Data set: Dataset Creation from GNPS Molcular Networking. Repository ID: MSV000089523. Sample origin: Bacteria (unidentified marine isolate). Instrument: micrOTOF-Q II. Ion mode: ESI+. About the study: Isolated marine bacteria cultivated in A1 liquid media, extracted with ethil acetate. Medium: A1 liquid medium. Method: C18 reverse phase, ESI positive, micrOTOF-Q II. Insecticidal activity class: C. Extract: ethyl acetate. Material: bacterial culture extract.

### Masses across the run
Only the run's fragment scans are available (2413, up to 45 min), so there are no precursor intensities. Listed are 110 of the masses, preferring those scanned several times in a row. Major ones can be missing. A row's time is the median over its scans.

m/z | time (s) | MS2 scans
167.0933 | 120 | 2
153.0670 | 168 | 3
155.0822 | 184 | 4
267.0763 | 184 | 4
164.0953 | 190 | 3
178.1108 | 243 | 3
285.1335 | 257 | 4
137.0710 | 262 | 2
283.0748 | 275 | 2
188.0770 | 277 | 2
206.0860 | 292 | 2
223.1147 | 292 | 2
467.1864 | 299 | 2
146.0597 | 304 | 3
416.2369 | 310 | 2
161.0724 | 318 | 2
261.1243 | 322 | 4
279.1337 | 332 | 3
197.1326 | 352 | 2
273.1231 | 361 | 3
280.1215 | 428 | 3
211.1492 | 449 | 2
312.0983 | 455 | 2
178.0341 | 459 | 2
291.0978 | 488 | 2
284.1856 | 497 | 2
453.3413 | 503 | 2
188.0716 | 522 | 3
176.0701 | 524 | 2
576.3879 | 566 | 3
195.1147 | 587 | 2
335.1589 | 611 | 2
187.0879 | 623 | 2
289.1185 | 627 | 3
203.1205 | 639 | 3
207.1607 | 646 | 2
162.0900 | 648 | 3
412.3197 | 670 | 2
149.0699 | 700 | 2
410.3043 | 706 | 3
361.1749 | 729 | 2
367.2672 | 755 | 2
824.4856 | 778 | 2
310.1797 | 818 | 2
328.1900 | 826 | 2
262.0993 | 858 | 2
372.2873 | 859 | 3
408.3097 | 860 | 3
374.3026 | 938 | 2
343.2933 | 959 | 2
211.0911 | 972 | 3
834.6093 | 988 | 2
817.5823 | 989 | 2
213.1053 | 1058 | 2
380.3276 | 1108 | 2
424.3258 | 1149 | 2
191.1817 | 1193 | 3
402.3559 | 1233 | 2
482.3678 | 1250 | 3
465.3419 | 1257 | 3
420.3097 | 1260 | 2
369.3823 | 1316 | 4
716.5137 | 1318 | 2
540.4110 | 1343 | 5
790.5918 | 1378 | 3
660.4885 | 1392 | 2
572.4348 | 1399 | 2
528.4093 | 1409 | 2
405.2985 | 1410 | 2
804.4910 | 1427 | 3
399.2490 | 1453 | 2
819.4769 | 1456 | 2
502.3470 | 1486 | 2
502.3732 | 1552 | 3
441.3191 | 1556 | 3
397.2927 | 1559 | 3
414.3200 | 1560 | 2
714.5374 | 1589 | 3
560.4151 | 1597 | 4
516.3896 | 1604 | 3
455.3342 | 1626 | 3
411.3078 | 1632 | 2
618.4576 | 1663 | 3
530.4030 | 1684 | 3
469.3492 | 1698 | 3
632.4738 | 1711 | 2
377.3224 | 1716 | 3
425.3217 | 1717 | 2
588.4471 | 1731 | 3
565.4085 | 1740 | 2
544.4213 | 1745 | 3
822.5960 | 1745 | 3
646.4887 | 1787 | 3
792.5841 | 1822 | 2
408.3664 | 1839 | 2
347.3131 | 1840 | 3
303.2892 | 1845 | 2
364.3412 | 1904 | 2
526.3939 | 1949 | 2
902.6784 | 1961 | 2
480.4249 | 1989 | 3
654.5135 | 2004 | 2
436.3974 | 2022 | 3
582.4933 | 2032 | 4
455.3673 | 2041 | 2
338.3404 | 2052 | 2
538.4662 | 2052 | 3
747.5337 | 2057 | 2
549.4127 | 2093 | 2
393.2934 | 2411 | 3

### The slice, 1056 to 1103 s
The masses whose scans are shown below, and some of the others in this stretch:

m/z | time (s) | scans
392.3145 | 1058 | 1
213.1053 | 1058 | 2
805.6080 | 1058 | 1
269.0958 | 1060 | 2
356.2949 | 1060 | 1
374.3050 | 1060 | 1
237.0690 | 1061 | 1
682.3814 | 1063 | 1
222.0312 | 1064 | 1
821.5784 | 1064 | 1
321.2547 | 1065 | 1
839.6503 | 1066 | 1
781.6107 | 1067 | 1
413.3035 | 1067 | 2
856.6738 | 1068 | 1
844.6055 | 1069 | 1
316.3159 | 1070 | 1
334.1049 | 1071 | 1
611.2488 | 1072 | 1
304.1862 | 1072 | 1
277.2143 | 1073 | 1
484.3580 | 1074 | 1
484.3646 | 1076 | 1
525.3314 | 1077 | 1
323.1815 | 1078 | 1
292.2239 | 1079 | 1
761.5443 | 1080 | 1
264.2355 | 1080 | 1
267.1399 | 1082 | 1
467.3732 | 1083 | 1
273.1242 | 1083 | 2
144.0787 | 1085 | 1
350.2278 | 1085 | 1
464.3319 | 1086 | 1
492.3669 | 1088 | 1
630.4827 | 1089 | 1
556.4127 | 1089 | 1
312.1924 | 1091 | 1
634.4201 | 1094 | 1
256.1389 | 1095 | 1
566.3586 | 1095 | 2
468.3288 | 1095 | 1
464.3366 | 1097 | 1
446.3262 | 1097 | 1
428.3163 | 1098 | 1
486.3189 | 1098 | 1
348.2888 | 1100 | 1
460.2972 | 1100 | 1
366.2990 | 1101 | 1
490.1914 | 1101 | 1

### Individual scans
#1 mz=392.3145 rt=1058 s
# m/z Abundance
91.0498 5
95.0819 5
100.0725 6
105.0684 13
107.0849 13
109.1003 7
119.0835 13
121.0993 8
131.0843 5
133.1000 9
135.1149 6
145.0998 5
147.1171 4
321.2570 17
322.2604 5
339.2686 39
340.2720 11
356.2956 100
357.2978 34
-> Likely formula C24H41NO3 ([M+H]+, ion C24H42NO3+). (p = 0.98). Likely class: Steroids and steroid derivatives.
Structure candidates for C24H41NO3 [M+H]+, most likely first: 18% CC(CCC(N)=O)C1CCC2C3CCC4CC(O)CCC4(C)C3CC(O)C12C; 11% CC(CCC(N)=O)C1CCC2C3C(O)CC4CC(O)CCC4(C)C3CCC12C; 4% CC(CCC(N)=O)C1CCC2C3CC(O)C4CC(O)CCC4(C)C3CCC12C (in silico); 67% something else
Peak formulas, by exact mass: 356.2956: C24H38NO+ (loss of 2 H2O); 339.2686: C24H35O+ (loss of 2 H2O + NH3); 321.2570: C24H33+; 147.1171: C11H15+; 145.0998: C11H13+; 135.1149: C10H15+; 133.1000: C10H13+; 131.0843: C10H11+; 121.0993: C9H13+; 119.0835: C9H11+; 109.1003: C8H13+; 107.0849: C8H11+; 105.0684: C8H9+

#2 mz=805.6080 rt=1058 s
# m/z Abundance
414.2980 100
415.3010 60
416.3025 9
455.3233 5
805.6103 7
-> Elutes with scan 1, and the two masses fit one molecule, C24H41NO3, as [M+H]+ there and [2M+Na]+ here. The ion is then C48H82N2NaO6+.

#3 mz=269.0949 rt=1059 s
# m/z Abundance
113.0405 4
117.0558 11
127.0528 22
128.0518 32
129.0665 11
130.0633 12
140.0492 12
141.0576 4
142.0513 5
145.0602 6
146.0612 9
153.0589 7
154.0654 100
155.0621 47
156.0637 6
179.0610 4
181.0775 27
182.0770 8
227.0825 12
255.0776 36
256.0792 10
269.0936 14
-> Losses from the precursor: C2H2O to 227.0825. Candidate ion formulas, none certain: C12H17N2O3S+, score 0.46. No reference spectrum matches.

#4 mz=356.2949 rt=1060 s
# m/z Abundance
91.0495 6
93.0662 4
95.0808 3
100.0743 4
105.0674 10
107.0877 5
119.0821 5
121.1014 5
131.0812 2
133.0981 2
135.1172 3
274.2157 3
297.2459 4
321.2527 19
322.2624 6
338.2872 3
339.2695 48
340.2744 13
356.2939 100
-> Elutes with scan 1, and together they fit one molecule, C24H41NO3, as [M+H]+ there and [M+H-2H2O]+ here. The ion is then C24H38NO+.
Peak formulas, by exact mass: 356.2939: C24H38NO+ precursor; 339.2695: C24H35O+ (loss of NH3); 321.2527: C24H33+ (loss of H2O + NH3); 274.2157: C18H28NO+ (loss of C6H10); 135.1172: C10H15+; 121.1014: C9H13+; 100.0743: C5H10NO+

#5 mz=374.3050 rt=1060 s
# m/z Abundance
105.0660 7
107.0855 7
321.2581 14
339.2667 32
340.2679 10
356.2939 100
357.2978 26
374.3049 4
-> Comes out with scan 1, and the two masses fit one molecule, C24H41NO3, as [M+H]+ there and [M+H-H2O]+ here. So this ion is probably C24H40NO2+.
Peak formulas, by exact mass: 374.3049: C24H40NO2+ precursor; 356.2939: C24H38NO+ (loss of H2O); 339.2667: C24H35O+ (loss of H2O + NH3); 321.2581: C24H33+ (loss of 2 H2O + NH3); 107.0855: C8H11+

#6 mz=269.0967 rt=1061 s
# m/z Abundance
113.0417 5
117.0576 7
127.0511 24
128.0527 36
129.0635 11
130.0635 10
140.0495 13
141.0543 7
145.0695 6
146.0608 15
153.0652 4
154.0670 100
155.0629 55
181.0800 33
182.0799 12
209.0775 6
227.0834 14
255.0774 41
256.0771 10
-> Losses from the precursor: C2H2O to 227.0834. Candidate ion formulas, none certain: C12H17N2O3S+, score 0.20. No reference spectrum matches.

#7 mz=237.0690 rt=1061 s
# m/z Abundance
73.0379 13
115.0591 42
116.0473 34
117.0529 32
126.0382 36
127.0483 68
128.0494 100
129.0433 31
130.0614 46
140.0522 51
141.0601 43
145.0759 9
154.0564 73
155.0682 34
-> Candidate ion formulas, none certain: C11H13N2O2S+, score 0.67. The first would be C11H12N2O2S as [M+H]+. Assuming C11H13N2O2S+: assigned product ions: 145.0759 C9H9N2+, 140.0522 C7H10NS+, 129.0433 C8H5N2+, 128.0494 C9H6N+, 127.0483 C5H7N2O2+, 126.0382 C6H8NS+, 116.0473 C8H6N+, 73.0379 C2H5N2O+. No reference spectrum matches.

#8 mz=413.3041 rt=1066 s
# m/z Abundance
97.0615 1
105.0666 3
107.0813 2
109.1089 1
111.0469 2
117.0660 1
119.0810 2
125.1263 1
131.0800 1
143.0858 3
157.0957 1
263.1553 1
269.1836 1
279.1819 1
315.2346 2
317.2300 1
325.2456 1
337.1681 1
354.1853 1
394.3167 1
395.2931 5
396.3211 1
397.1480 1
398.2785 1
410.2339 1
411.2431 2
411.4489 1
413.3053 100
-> Best ion formula, uncertain: C27H41O3+.

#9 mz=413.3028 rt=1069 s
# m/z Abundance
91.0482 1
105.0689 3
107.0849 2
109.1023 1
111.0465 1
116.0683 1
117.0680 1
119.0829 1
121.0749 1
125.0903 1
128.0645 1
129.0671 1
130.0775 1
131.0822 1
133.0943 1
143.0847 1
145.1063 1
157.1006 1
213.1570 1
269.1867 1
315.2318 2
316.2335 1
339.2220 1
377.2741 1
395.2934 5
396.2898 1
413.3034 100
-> Best ion formula, uncertain: C27H41O3+. (p = 0.87).
Structure candidates for C27H40O3 [M+H]+, most likely first: 38% Calcipotriol, C=C1C(=CC=C2CCCC3(C)C2CCC3C(C)C=CC(O)C2CC2)CC(O)CC1O; 3% C=C1C(=CC=C2CCCC3(C)C2CCC3C(C)C2=CC2O)CC(O)(CCC)CC1O; 3% Delta(1),Delta(7)-dafachronic acid, CC(CCCC(C)C1CCC2C3=CCC4CC(=O)C=CC4(C)C3CCC21C)C(=O)O; 56% something else
Peak formulas, by exact mass: 413.3034: C27H41O3+ precursor; 395.2934: C27H39O2+ (loss of H2O); 315.2318: C21H31O2+ (loss of C6H10O); 269.1867: C19H25O+ (loss of C8H16O2); 157.1006: C12H13+; 143.0847: C11H11+; 117.0680: C9H9+; 109.1023: C8H13+; 107.0849: C8H11+; 105.0689: C8H9+

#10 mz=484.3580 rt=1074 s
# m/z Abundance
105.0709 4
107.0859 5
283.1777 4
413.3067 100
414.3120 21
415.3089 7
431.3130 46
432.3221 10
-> Likely formula C27H46O6 ([M+NH4]+, ion C27H50NO6+). (p = 0.85). Likely class: Steroids and steroid derivatives. This scan alone may not settle the call.
Structure candidates for C27H46O6 [M+NH4]+, most likely first: 24% CC(CCC(O)C(C)C(=O)O)C1CCC2C3C(O)CC4CC(O)CCC4(C)C3CC(O)C12C; 7% CC(CCCC(C)(O)C(=O)O)C1CCC2C3C(O)CC4CC(O)CCC4(C)C3CC(O)C12C; 6% CC(CC(O)CC(C)C1CCC2C3C(O)CC4CC(O)CCC4(C)C3CC(O)C12C)C(=O)O; 6% CC(CCCC(C)C1CCC2C3C(O)C(O)C4CC(O)CCC4(C)C3CC(O)C12C)C(=O)O; 4% CC(CCCC(CO)C(=O)O)C1CCC2C3C(O)CC4CC(O)CCC4(C)C3CC(O)C12C; 53% something else
Peak formulas, by exact mass: 431.3130: C27H43O4+ (loss of 2 H2O + NH3); 413.3067: C27H41O3+; 107.0859: C8H11+; 105.0709: C8H9+

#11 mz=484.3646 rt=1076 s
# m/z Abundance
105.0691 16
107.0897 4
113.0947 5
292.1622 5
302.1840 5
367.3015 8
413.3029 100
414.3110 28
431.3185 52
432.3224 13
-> Likely formula C27H46O6 ([M+NH4]+, ion C27H50NO6+). (p = 0.87). Likely class: Steroids and steroid derivatives.
Structure candidates for C27H46O6 [M+NH4]+, most likely first: 29% CC(CCC(O)C(C)C(=O)O)C1CCC2C3C(O)CC4CC(O)CCC4(C)C3CC(O)C12C; 9% CC(CCCC(C)(O)C(=O)O)C1CCC2C3C(O)CC4CC(O)CCC4(C)C3CC(O)C12C; 8% CC(CC(O)CC(C)C1CCC2C3C(O)CC4CC(O)CCC4(C)C3CC(O)C12C)C(=O)O; 7% CC(CCCC(C)C1CCC2C3C(O)C(O)C4CC(O)CCC4(C)C3CC(O)C12C)C(=O)O; 5% CC(CCCC(CO)C(=O)O)C1CCC2C3C(O)CC4CC(O)CCC4(C)C3CC(O)C12C; 42% something else
Peak formulas, by exact mass: 431.3185: C27H43O4+ (loss of 2 H2O + NH3); 413.3029: C27H41O3+; 367.3015: C26H39O+; 113.0947: C7H13O+; 105.0691: C8H9+

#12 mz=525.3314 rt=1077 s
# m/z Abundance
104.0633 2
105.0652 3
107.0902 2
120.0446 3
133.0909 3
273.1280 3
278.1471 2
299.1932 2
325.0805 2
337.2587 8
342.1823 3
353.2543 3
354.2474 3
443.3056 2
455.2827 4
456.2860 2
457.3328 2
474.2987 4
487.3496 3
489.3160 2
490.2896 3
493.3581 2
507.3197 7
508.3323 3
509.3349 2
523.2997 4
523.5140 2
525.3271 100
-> Losses from the precursor: H2O to 507.3197, H2O + NH3 to 490.2896. No formula scored well. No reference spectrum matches.

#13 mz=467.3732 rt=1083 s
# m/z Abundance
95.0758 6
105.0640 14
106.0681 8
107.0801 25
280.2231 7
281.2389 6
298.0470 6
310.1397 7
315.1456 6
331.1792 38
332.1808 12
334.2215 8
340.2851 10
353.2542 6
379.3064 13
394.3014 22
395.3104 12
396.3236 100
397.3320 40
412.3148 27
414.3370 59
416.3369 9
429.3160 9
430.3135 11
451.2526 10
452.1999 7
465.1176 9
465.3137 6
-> Fragments with one fitting formula: 105.0640 C3H9N2O2+. No formula scored well. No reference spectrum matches.

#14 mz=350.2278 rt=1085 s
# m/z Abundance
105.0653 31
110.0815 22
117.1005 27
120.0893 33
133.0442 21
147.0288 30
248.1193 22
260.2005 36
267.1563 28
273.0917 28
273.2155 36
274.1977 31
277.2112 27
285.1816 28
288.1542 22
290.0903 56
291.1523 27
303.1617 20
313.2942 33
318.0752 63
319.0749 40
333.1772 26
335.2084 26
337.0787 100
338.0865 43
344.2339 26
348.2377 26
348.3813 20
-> Losses from the precursor: C3H9N to 291.1523. Fragments with one fitting formula: 117.1005 C5H13N2O+. No formula scored well. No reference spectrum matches.

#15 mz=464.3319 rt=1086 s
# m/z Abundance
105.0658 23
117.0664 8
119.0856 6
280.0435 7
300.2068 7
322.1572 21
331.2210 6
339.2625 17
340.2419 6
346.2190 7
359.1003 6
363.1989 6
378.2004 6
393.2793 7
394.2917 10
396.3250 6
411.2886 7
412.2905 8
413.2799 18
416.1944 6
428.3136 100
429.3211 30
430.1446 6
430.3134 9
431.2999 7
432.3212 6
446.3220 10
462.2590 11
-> Best ion formula, uncertain: C27H46NO5+. This scan alone may not settle the call. (p = 0.68).
Peak formulas, by exact mass: 446.3220: C27H44NO4+ (loss of H2O); 428.3136: C27H42NO3+ (loss of 2 H2O); 411.2886: C27H39O3+ (loss of 2 H2O + NH3); 394.2917: C23H40NO4+ (loss of C4H6O); 393.2793: C27H37O2+; 119.0856: C9H11+

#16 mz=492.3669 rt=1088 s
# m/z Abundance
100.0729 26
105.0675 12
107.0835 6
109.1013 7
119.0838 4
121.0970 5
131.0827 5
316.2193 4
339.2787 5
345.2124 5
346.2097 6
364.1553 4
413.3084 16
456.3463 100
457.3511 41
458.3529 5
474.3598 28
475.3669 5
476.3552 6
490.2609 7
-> Likely formula C29H49NO5 ([M+H]+, ion C29H50NO5+). (p = 0.83). Likely class: Steroids and steroid derivatives.
Structure candidates for C29H49NO5 [M+H]+, most likely first: 6% CC(CCC(=O)NCCCCC(=O)O)C1CCC2C3CC(O)C4CC(O)CCC4(C)C3CCC12C (in silico); 4% Val-UDCA, CC(C)C(NC(=O)CCC(C)C1CCC2C3C(O)CC4CC(O)CCC4(C)C3CCC12C)C(=O)O; 90% something else
Peak formulas, by exact mass: 474.3598: C29H48NO4+ (loss of H2O); 456.3463: C29H46NO3+ (loss of 2 H2O); 119.0838: C9H11+; 109.1013: C8H13+; 107.0835: C8H11+; 105.0675: C8H9+

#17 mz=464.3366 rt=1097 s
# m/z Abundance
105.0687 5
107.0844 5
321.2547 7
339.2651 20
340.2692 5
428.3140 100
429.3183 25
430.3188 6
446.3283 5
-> Likely CC(CCC(=O)NCCC(=O)O)C1CCC2C3CCC4CC(O)CCC4(C)C3CC(O)C12C or a close isomer (C27H45NO5, [M+H]+). (p = 0.74). Likely class: Steroids and steroid derivatives.
Peak formulas, by exact mass: 446.3283: C27H44NO4+ (loss of H2O); 428.3140: C27H42NO3+ (loss of 2 H2O); 339.2651: C24H35O+; 321.2547: C24H33+; 107.0844: C8H11+; 105.0687: C8H9+

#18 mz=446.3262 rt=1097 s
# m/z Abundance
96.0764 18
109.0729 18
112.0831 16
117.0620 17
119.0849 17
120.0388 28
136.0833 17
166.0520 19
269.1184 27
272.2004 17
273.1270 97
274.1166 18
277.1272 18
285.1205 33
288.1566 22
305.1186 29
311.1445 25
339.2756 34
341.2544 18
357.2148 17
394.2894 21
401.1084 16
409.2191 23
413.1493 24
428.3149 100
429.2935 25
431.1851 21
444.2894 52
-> Best ion formula, uncertain: C27H44NO4+. Some main peaks are unassigned, so the spectrum may be mixed.

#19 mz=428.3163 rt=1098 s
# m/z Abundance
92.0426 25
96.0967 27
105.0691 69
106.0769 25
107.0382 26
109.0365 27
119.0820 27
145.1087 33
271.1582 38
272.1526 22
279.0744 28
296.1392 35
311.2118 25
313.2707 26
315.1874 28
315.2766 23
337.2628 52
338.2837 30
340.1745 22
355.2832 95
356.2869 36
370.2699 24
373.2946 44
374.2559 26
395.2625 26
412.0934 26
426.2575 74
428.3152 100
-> Best ion formula, uncertain: C27H42NO3+. Another ion of the same compound would help confirm this. Some main peaks are unassigned, so the spectrum may be mixed.

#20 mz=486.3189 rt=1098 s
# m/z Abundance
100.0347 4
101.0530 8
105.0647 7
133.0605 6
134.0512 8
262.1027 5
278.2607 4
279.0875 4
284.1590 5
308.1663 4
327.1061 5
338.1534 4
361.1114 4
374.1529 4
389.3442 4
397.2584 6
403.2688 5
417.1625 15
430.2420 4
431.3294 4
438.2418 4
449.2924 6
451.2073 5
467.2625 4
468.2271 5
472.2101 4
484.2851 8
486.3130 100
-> Comes out with scan 17, and together they fit one molecule, C27H45NO5, as [M+H]+ there and [M+Na]+ here. That would make the ion C27H45NNaO5+.

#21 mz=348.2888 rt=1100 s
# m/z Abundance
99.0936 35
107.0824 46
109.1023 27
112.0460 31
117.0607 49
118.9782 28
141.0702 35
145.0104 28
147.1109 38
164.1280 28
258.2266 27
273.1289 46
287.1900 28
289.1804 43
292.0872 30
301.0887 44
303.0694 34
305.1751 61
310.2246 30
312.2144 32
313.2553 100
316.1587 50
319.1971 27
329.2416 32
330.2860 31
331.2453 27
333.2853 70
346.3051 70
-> Best ion formula, uncertain: C22H38NO2+. Another ion of the same compound would help confirm this. Some main peaks are unassigned, so the spectrum may be mixed.

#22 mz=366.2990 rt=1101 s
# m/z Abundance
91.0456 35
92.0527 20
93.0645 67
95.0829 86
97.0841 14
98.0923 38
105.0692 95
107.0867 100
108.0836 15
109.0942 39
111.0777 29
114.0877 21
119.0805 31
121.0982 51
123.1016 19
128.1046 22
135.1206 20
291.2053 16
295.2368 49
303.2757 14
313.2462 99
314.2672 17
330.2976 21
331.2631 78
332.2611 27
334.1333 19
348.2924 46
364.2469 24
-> Best ion formula, uncertain: C22H40NO3+. Some main peaks are unassigned, so the spectrum may be mixed.

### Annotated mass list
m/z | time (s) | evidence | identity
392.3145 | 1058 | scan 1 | probably C24H41NO3 [M+H]+
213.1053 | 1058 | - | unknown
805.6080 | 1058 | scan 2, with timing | probably [2M+Na]+ of the molecule that gives 392.3145 (C24H41NO3)
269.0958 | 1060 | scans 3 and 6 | unknown
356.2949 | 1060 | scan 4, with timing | probably [M+H-2H2O]+ of the molecule that gives 392.3145 (C24H41NO3)
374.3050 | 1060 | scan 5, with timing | probably [M+H-H2O]+ of the molecule that gives 392.3145 (C24H41NO3)
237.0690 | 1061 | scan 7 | unknown
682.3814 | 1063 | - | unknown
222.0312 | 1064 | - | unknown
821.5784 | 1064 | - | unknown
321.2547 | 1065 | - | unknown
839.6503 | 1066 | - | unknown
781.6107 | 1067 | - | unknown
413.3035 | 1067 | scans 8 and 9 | tentatively C27H41O3+
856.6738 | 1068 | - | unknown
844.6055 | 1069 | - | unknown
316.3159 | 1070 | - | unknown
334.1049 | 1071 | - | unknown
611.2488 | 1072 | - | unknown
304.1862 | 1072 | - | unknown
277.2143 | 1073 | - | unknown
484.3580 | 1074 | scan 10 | probably C27H46O6 [M+NH4]+
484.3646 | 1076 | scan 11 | probably C27H46O6 [M+NH4]+
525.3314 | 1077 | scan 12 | unknown
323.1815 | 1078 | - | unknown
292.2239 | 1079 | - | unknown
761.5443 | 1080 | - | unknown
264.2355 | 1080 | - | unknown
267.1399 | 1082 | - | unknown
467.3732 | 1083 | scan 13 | unknown
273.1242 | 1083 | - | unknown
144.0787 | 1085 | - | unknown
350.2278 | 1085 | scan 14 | unknown
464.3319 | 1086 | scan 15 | tentatively C27H46NO5+
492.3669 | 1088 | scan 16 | probably C29H49NO5 [M+H]+
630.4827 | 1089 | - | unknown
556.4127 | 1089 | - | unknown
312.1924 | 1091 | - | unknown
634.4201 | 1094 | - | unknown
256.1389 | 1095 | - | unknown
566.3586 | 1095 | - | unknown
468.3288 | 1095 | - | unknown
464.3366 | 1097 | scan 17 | likely CC(CCC(=O)NCCC(=O)O)C1CCC2C3CCC4CC(O)CCC4(C)C3CC(O)C12C or an isomer, C27H45NO5 [M+H]+
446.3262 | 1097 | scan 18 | tentatively C27H44NO4+ (the spectrum may be mixed)
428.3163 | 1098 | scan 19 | tentatively C27H42NO3+ (the spectrum may be mixed)
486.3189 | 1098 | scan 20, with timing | probably [M+Na]+ of the molecule that gives 464.3366 (C27H45NO5)
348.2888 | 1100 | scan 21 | tentatively C22H38NO2+ (the spectrum may be mixed)
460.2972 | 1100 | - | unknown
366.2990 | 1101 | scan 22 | tentatively C22H40NO3+ (the spectrum may be mixed)
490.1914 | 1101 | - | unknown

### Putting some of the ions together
- At 1058 s, 4 masses probably come from one molecule, C24H41NO3: 392.3145 [M+H]+, 374.3050 [M+H-H2O]+, 356.2949 [M+H-2H2O]+ and 805.6080 [2M+Na]+.
- At 1097 s, 2 masses probably come from one molecule, likely CC(CCC(=O)NCCC(=O)O)C1CCC2C3CCC4CC(O)CCC4(C)C3CC(O)C12C or an isomer (C27H45NO5): 464.3366 [M+H]+ and 486.3189 [M+Na]+.